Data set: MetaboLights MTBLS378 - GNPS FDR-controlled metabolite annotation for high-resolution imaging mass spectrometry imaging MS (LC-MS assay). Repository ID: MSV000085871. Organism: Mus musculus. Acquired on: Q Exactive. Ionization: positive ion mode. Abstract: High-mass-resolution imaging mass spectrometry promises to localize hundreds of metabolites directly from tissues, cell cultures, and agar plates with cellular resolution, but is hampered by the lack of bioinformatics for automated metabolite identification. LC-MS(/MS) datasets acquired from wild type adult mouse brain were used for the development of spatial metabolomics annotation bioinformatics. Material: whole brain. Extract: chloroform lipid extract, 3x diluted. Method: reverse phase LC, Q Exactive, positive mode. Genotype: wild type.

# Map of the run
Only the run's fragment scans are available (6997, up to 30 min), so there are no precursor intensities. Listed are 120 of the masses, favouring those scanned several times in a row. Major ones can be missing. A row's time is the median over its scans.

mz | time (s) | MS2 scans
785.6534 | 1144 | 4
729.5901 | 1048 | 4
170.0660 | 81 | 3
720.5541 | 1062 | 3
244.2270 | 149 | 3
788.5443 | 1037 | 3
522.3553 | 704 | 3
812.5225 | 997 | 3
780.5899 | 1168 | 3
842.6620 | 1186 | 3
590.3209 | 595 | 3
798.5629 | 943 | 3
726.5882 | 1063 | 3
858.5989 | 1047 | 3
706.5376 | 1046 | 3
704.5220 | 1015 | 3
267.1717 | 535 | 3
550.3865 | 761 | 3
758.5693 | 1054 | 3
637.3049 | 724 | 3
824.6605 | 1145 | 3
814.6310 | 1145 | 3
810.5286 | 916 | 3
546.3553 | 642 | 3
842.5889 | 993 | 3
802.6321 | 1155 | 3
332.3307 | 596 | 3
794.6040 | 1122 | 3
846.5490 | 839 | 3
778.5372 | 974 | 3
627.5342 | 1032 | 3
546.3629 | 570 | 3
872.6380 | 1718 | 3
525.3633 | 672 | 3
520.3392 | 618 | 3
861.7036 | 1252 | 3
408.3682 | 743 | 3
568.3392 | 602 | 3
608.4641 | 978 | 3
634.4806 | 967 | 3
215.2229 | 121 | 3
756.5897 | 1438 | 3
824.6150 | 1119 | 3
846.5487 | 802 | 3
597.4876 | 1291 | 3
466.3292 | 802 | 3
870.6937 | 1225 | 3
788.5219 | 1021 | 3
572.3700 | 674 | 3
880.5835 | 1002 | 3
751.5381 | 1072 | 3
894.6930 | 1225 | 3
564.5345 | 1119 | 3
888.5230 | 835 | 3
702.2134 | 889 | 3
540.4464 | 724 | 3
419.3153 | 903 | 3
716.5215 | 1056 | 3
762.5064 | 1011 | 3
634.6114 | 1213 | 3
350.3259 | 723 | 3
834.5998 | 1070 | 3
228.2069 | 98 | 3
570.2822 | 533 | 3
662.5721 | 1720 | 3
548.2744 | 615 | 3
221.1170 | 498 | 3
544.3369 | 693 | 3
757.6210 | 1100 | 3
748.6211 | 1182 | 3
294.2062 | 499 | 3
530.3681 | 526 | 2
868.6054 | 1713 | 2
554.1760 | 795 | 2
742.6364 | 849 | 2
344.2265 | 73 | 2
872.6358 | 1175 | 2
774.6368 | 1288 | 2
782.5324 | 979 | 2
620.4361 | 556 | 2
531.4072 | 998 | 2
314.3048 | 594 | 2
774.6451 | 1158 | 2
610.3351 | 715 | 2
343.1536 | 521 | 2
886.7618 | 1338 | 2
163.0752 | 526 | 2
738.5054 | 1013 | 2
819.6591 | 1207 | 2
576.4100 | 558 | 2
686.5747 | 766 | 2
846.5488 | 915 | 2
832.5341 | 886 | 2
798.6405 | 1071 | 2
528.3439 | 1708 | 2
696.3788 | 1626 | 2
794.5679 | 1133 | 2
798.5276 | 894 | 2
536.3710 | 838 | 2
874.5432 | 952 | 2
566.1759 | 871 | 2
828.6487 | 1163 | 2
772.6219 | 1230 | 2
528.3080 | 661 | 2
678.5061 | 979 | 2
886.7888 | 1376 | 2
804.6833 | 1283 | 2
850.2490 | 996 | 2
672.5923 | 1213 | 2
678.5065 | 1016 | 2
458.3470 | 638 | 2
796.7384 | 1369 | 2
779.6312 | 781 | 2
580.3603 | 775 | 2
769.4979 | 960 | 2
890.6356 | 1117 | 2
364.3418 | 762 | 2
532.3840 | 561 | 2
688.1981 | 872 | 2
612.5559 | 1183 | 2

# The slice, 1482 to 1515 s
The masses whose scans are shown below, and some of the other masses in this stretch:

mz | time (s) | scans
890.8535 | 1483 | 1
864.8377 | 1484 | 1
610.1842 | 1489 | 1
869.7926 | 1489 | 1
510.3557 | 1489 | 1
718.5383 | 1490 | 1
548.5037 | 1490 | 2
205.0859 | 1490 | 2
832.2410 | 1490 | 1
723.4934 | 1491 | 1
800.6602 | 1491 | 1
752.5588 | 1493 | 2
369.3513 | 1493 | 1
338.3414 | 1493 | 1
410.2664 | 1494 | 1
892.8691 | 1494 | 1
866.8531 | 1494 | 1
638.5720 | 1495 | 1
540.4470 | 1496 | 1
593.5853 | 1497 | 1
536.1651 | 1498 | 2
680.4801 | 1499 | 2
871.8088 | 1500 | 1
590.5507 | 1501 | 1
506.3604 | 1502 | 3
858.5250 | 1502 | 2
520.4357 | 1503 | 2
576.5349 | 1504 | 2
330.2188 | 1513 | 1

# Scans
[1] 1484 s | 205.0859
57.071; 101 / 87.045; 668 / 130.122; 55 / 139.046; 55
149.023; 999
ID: Likely Monobutyl phthalate, CCCCOC(=O)c1ccccc1C(=O)O or a close isomer (C12H14O4, [M+H-H2O]+).
Ranked candidates for C12H14O4 [M+H-H2O]+:
  47% Monobutyl phthalate, CCCCOC(=O)c1ccccc1C(=O)O
  53% other
Peak assignments:
  149.023 = C8H5O3+ (C4H8 lost)
  87.045 = C4H7O2+
  57.071 = C4H9+

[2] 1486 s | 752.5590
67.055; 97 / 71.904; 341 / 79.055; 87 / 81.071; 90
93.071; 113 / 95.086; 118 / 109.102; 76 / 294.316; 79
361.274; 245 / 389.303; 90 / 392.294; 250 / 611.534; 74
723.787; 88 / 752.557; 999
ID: By mass alone: 109.102 C8H13+, 95.086 C7H11+, 93.071 C7H9+, 79.055 C6H7+, 67.055 C5H7+.

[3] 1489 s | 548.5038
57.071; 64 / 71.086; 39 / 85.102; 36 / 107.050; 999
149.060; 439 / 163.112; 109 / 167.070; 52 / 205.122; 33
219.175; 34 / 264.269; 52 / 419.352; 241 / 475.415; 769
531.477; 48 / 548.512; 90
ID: Likely Irganox 1076, CCCCCCCCCCCCCCCCCCOC(=O)CCc1cc(C(C)(C)C)c(O)c(C(C)(C)C)c1 or a close isomer (C35H62O3, [M+NH4]+). Likely class: Fatty Acyls.
Peak assignments:
  548.512 = C35H66NO3+ (precursor)
  531.477 = C35H63O3+ (NH3 lost)
  475.415 = C31H55O3+ (C4H11N lost)
  419.352 = C27H47O3+
  264.269 = C18H34N+
  167.070 = C9H11O3+
  163.112 = C11H15O+
  149.060 = C9H9O2+
  107.050 = C7H7O+
  57.071 = C4H9+

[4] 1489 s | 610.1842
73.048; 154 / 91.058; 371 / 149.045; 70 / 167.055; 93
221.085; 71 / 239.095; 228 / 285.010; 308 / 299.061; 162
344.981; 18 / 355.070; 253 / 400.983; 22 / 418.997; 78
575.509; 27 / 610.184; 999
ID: Likely siloxane background ion.

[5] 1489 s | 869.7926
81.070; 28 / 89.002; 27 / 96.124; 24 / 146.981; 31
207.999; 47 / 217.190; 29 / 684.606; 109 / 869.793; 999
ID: Tentative composition C55H106NaO5+.
Peak assignments:
  869.793 = C55H106NaO5+ (precursor)
  81.070 = C6H9+

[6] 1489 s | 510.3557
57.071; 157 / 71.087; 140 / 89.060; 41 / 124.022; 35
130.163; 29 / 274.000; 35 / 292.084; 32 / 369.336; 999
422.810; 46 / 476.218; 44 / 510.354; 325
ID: LPE 20:0, C25H52NO7P, [M+H]+; lysophosphatidylethanolamine by its class-specific fragments.
Peak assignments:
  510.354 = C25H53NO7P+ (precursor)
  71.087 = C5H11+
  57.071 = C4H9+

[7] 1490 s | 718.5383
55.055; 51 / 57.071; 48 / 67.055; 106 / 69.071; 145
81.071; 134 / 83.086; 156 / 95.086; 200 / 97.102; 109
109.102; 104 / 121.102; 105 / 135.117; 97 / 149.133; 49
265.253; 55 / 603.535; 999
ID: The ion is C39H77NO8P+. Likely class: Glycerophospholipids.
Peak assignments:
  265.253 = C18H33O+
  149.133 = C11H17+
  135.117 = C10H15+
  121.102 = C9H13+
  109.102 = C8H13+
  97.102 = C7H13+
  95.086 = C7H11+
  83.086 = C6H11+
  81.071 = C6H9+
  69.071 = C5H9+
  67.055 = C5H7+
  57.071 = C4H9+
  55.055 = C4H7+

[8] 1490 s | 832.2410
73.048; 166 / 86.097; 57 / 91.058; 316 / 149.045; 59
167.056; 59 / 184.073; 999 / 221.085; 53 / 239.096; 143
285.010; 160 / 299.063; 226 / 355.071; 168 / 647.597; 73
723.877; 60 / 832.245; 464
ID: Likely siloxane background ion.

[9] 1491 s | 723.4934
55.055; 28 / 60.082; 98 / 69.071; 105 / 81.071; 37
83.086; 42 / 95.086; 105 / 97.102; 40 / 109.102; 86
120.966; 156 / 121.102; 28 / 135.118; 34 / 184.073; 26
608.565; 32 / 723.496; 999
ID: Tentative composition C39H73NaO8P+. Likely class: Glycerophospholipids.
Peak assignments:
  723.496 = C39H73NaO8P+ (precursor)
  135.118 = C10H15+
  121.102 = C9H13+
  109.102 = C8H13+
  97.102 = C7H13+
  95.086 = C7H11+
  83.086 = C6H11+
  81.071 = C6H9+
  69.071 = C5H9+
  55.055 = C4H7+

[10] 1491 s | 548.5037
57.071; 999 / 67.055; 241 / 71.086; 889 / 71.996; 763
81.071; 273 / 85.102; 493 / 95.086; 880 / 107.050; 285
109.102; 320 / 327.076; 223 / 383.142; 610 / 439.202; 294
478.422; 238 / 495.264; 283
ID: Tentative composition C35H66NO3+.
Peak assignments:
  109.102 = C8H13+
  107.050 = C7H7O+
  95.086 = C7H11+
  85.102 = C6H13+
  81.071 = C6H9+
  71.086 = C5H11+
  67.055 = C5H7+
  57.071 = C4H9+

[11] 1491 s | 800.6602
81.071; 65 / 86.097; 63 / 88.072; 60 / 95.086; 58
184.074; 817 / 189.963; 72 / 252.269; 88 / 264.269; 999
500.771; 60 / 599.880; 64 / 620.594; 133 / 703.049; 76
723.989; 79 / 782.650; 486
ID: By mass alone: 95.086 C7H11+, 81.071 C6H9+.

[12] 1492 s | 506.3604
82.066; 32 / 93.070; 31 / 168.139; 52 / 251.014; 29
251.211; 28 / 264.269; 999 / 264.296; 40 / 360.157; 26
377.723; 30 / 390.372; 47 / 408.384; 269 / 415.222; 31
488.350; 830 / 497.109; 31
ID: Probably CerP 26:1;O2, C26H52NO6P, as [M+H]+.
Peak assignments:
  488.350 = C26H51NO5P+ (H2O lost)
  408.384 = C26H50NO2+ (H3PO4 lost)
  264.269 = C18H34N+
  168.139 = C10H18NO+

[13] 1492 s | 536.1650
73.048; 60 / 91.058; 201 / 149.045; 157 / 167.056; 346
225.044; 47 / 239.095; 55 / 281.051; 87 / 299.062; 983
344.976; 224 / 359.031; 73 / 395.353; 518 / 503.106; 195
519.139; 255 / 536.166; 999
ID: Likely siloxane background ion.

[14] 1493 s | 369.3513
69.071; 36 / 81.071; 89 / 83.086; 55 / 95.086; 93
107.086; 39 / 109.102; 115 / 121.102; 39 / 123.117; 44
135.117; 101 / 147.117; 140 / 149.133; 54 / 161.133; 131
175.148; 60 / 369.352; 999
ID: The ion is C27H45+. Likely class: Steroids and steroid derivatives. Possibly formed in the source.
Peak assignments:
  369.352 = C27H45+ (precursor)
  175.148 = C13H19+
  161.133 = C12H17+
  149.133 = C11H17+
  147.117 = C11H15+
  135.117 = C10H15+
  123.117 = C9H15+
  121.102 = C9H13+
  109.102 = C8H13+
  107.086 = C8H11+
  95.086 = C7H11+
  83.086 = C6H11+
  81.071 = C6H9+
  69.071 = C5H9+

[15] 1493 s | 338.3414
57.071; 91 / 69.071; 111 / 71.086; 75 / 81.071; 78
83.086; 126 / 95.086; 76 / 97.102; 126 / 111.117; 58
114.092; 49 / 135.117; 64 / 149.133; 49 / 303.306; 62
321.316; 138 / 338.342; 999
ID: Likely formula C22H43NO ([M+H]+, ion C22H44NO+). Likely class: Fatty Acyls.
Peak assignments:
  338.342 = C22H44NO+ (precursor)
  321.316 = C22H41O+ (NH3 lost)
  303.306 = C22H39+ (H2O + NH3 lost)
  149.133 = C11H17+
  135.117 = C10H15+
  114.092 = C6H12NO+
  111.117 = C8H15+
  97.102 = C7H13+
  95.086 = C7H11+
  83.086 = C6H11+
  81.071 = C6H9+
  71.086 = C5H11+
  69.071 = C5H9+
  57.071 = C4H9+

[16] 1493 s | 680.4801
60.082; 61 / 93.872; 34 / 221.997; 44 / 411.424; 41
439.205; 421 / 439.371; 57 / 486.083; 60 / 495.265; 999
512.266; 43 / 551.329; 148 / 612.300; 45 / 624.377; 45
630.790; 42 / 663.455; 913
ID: Tentative composition C42H67NO4P+. Likely class: Organic phosphoric acids and derivatives.
Peak assignments:
  663.455 = C42H64O4P+ (NH3 lost)
  551.329 = C34H48O4P+
  439.205 = C26H32O4P+

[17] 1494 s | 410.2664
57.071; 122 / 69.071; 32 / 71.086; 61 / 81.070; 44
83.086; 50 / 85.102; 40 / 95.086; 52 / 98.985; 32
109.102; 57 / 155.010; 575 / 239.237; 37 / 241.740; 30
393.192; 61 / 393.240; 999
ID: By mass alone: 109.102 C8H13+, 95.086 C7H11+, 83.086 C6H11+, 71.086 C5H11+, 57.071 C4H9+.

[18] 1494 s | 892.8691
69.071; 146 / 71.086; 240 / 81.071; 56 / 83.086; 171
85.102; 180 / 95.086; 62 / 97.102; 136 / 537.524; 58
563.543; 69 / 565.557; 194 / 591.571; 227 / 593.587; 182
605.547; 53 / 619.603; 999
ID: Tentative composition C57H114NO5+.
Peak assignments:
  619.603 = C41H79O3+
  593.587 = C39H77O3+
  591.571 = C39H75O3+
  565.557 = C37H73O3+
  563.543 = C37H71O3+
  537.524 = C35H69O3+
  97.102 = C7H13+
  95.086 = C7H11+
  85.102 = C6H13+
  83.086 = C6H11+
  81.071 = C6H9+
  71.086 = C5H11+
  69.071 = C5H9+

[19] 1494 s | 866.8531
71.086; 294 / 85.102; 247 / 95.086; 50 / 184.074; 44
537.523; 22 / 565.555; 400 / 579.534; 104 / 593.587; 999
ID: Tentative composition C55H112NO5+.
Peak assignments:
  593.587 = C39H77O3+
  565.555 = C37H73O3+
  95.086 = C7H11+
  85.102 = C6H13+
  71.086 = C5H11+

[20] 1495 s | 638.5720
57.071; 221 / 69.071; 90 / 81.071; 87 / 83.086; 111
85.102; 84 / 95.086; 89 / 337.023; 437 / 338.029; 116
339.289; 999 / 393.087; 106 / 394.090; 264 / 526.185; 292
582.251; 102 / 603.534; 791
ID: Fragments are those of a diacylglycerol. Mass fits DG 18:1_18:1, C39H72O5, as [M+NH4]+. Chain lengths come from the fragments; sn-positions and double-bond positions are open.
Peak assignments:
  95.086 = C7H11+
  85.102 = C6H13+
  83.086 = C6H11+
  81.071 = C6H9+
  69.071 = C5H9+
  57.071 = C4H9+

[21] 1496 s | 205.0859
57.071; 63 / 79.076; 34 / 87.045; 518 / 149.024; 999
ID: Likely Monobutyl phthalate, CCCCOC(=O)c1ccccc1C(=O)O or a close isomer (C12H14O4, [M+H-H2O]+).
Ranked candidates for C12H14O4 [M+H-H2O]+:
  42% Monobutyl phthalate, CCCCOC(=O)c1ccccc1C(=O)O
  58% other
Peak assignments:
  149.024 = C8H5O3+ (C4H8 lost)
  87.045 = C4H7O2+
  57.071 = C4H9+

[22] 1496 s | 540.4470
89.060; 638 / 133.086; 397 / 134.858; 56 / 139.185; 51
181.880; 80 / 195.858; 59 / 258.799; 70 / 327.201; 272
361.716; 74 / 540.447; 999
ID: Likely formula C28H58O8 ([M+NH4]+, ion C28H62NO8+). This scan alone may not settle the call.
Ranked candidates for C28H58O8 [M+NH4]+:
  21% CCCCCCCCCCCCCCOCCOCCOCCOCCOCCOCCOCCO
  5% CCCCCCCCCCCCC(C)OCCOCCOCCOCCOCCOCCOCCO (in silico)
  74% other

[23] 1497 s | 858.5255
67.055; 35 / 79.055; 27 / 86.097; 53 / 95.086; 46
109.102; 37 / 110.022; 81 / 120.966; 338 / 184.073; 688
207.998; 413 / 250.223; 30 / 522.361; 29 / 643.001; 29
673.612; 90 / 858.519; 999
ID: By mass alone: 109.102 C8H13+, 95.086 C7H11+, 86.097 C5H12N+, 67.055 C5H7+.

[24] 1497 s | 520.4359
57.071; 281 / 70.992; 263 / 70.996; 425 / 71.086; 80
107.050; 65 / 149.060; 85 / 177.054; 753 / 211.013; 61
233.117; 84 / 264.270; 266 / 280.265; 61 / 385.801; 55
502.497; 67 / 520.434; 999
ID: By mass alone: 107.050 C7H7O+, 71.086 C5H11+, 57.071 C4H9+.

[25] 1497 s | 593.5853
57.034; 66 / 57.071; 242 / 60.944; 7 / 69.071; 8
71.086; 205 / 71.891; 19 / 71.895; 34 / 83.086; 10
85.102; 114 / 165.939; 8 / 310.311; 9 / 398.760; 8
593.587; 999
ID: By mass alone: 85.102 C6H13+, 71.086 C5H11+, 57.034 C3H5O+.

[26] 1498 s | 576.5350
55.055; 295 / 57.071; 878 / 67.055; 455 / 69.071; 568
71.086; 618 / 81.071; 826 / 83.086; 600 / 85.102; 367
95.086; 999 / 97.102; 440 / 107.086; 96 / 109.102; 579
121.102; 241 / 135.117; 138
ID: Likely formula C37H66O3 ([M+NH4]+, ion C37H70NO3+).
Ranked candidates for C37H66O3 [M+NH4]+:
  7% Epomusenin A, CCCCCCCCCCCCC=CCCC1OC1CCCCCCCCCCCCCCC1=CC(C)OC1=O
  4% CCCCCCCCCCCCCCC1OC1CCC=CCCCCCCCCCCCCC1=CC(C)OC1=O (in silico)
  89% other
Peak assignments:
  135.117 = C10H15+
  121.102 = C9H13+
  109.102 = C8H13+
  107.086 = C8H11+
  97.102 = C7H13+
  95.086 = C7H11+
  85.102 = C6H13+
  83.086 = C6H11+
  81.071 = C6H9+
  71.086 = C5H11+
  69.071 = C5H9+
  67.055 = C5H7+
  57.071 = C4H9+
  55.055 = C4H7+

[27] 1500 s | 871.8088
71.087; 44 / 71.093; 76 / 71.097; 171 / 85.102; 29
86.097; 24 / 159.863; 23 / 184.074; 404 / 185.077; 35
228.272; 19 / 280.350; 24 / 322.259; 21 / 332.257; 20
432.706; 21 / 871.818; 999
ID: By mass alone: 86.097 C5H12N+, 85.102 C6H13+.

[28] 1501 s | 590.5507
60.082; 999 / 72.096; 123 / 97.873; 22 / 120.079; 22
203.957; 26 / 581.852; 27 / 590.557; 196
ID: By mass alone: 60.082 C3H10N+. Ranked ion formulas (unconfirmed): C38H72NO3+ 0.56. The first would be C38H71NO3 as [M+H]+.

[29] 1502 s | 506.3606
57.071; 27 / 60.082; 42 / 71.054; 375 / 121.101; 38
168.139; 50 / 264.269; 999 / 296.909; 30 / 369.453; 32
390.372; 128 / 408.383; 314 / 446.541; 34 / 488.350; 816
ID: Probably CerP 26:1;O2, C26H52NO6P, as [M+H]+.

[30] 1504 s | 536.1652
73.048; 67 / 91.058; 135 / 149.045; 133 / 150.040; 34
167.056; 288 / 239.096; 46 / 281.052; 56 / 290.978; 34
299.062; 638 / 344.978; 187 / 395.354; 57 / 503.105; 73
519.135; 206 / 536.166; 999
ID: Likely siloxane background ion.

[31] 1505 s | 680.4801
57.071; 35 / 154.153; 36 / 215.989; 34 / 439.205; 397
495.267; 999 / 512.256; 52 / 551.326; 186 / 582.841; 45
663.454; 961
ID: Likely Tris(2,4-di-tert-butylphenyl)phosphate, CC(C)(C)c1ccc(OP(=O)(Oc2ccc(C(C)(C)C)cc2C(C)(C)C)Oc2ccc(C(C)(C)C)cc2C(C)(C)C)c(C(C)(C)C)c1 (C42H63O4P, [M+NH4]+). Likely class: Organic phosphoric acids and derivatives.
Ranked candidates for C42H63O4P [M+NH4]+:
  74% Tris(2,4-di-tert-butylphenyl)phosphate, CC(C)(C)c1ccc(OP(=O)(Oc2ccc(C(C)(C)C)cc2C(C)(C)C)Oc2ccc(C(C)(C)C)cc2C(C)(C)C)c(C(C)(C)C)c1
  26% other
Peak assignments:
  663.454 = C42H64O4P+ (NH3 lost)
  495.267 = C30H40O4P+
  439.205 = C26H32O4P+

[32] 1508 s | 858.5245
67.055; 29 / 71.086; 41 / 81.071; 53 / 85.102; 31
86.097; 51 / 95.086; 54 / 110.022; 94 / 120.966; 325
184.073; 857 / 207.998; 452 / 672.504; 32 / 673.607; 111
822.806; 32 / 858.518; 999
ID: By mass alone: 95.086 C7H11+, 86.097 C5H12N+, 81.071 C6H9+.

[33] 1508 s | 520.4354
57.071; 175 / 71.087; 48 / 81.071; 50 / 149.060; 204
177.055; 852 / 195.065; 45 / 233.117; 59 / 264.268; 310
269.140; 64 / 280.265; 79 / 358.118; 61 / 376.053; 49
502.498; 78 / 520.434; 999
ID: By mass alone: 81.071 C6H9+, 57.071 C4H9+.

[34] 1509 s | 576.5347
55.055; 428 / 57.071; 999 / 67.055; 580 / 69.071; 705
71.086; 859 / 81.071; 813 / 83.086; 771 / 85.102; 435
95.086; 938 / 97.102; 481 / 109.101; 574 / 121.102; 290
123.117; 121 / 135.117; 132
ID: Likely formula C37H66O3 ([M+NH4]+, ion C37H70NO3+).
Ranked candidates for C37H66O3 [M+NH4]+:
  7% Epomusenin A, CCCCCCCCCCCCC=CCCC1OC1CCCCCCCCCCCCCCC1=CC(C)OC1=O
  4% CCCCCCCCCCCCCCC1OC1CCC=CCCCCCCCCCCCCC1=CC(C)OC1=O (in silico)
  89% other
Peak assignments:
  135.117 = C10H15+
  123.117 = C9H15+
  121.102 = C9H13+
  109.101 = C8H13+
  97.102 = C7H13+
  95.086 = C7H11+
  85.102 = C6H13+
  83.086 = C6H11+
  81.071 = C6H9+
  71.086 = C5H11+
  69.071 = C5H9+
  67.055 = C5H7+
  57.071 = C4H9+
  55.055 = C4H7+

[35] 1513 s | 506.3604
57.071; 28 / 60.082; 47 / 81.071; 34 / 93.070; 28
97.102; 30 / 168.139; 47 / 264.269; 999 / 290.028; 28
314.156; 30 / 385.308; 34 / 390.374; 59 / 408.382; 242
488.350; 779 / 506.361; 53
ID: Probably CerP 26:1;O2, C26H52NO6P, as [M+H]+.
Peak assignments:
  506.361 = C26H53NO6P+ (precursor)
  488.350 = C26H51NO5P+ (H2O lost)
  264.269 = C18H34N+
  168.139 = C10H18NO+
  60.082 = C3H10N+

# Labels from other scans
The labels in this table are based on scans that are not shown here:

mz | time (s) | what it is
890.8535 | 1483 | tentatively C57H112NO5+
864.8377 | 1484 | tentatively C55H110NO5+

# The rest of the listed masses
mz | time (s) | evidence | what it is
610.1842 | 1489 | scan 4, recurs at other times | probably a siloxane background ion (perhaps background, or a peak's tail)
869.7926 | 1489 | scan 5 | tentatively C55H106NaO5+
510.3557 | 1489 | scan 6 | LPE 20:0, C25H52NO7P [M+H]+
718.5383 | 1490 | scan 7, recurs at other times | C39H77NO8P+ (perhaps background, or a peak's tail)
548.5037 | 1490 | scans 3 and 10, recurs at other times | likely Irganox 1076 or an isomer, C35H62O3 [M+NH4]+, usually a lab contaminant (perhaps background, or a peak's tail)
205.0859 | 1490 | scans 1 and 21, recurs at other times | likely Monobutyl phthalate or an isomer, C12H14O4 [M+H-H2O]+, usually a lab contaminant (perhaps background, or a peak's tail)
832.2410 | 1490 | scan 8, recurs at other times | probably a siloxane background ion (perhaps background, or a peak's tail)
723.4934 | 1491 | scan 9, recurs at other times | tentatively C39H73NaO8P+ (perhaps background, or a peak's tail)
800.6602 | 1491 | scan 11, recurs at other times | unknown (perhaps background, or a peak's tail)
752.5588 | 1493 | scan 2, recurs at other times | unknown (perhaps background, or a peak's tail)
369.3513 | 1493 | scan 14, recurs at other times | C27H45+ (perhaps background, or a peak's tail)
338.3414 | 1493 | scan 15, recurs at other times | probably C22H43NO [M+H]+ (perhaps background, or a peak's tail)
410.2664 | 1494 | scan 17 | unknown
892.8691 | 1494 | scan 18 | tentatively C57H114NO5+
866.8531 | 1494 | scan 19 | tentatively C55H112NO5+
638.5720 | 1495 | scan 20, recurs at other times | DG 18:1_18:1, C39H72O5 [M+NH4]+ (perhaps background, or a peak's tail)
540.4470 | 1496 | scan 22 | probably C28H58O8 [M+NH4]+
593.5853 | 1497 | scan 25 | unknown
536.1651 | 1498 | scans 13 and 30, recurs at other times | probably a siloxane background ion (perhaps background, or a peak's tail)
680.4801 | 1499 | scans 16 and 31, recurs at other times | likely Tris(2,4-di-tert-butylphenyl)phosphate, C42H63O4P [M+NH4]+, usually a lab contaminant (perhaps background, or a peak's tail)
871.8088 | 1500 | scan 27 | unknown
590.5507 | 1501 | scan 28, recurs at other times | unknown (perhaps background, or a peak's tail)
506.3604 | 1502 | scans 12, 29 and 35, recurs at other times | likely CerP 26:1;O2, C26H52NO6P [M+H]+, often an added standard (perhaps background, or a peak's tail)
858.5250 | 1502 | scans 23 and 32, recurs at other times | unknown (perhaps background, or a peak's tail)
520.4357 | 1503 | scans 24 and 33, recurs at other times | unknown (perhaps background, or a peak's tail)
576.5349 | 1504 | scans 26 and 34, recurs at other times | probably C37H66O3 [M+NH4]+ (perhaps background, or a peak's tail)
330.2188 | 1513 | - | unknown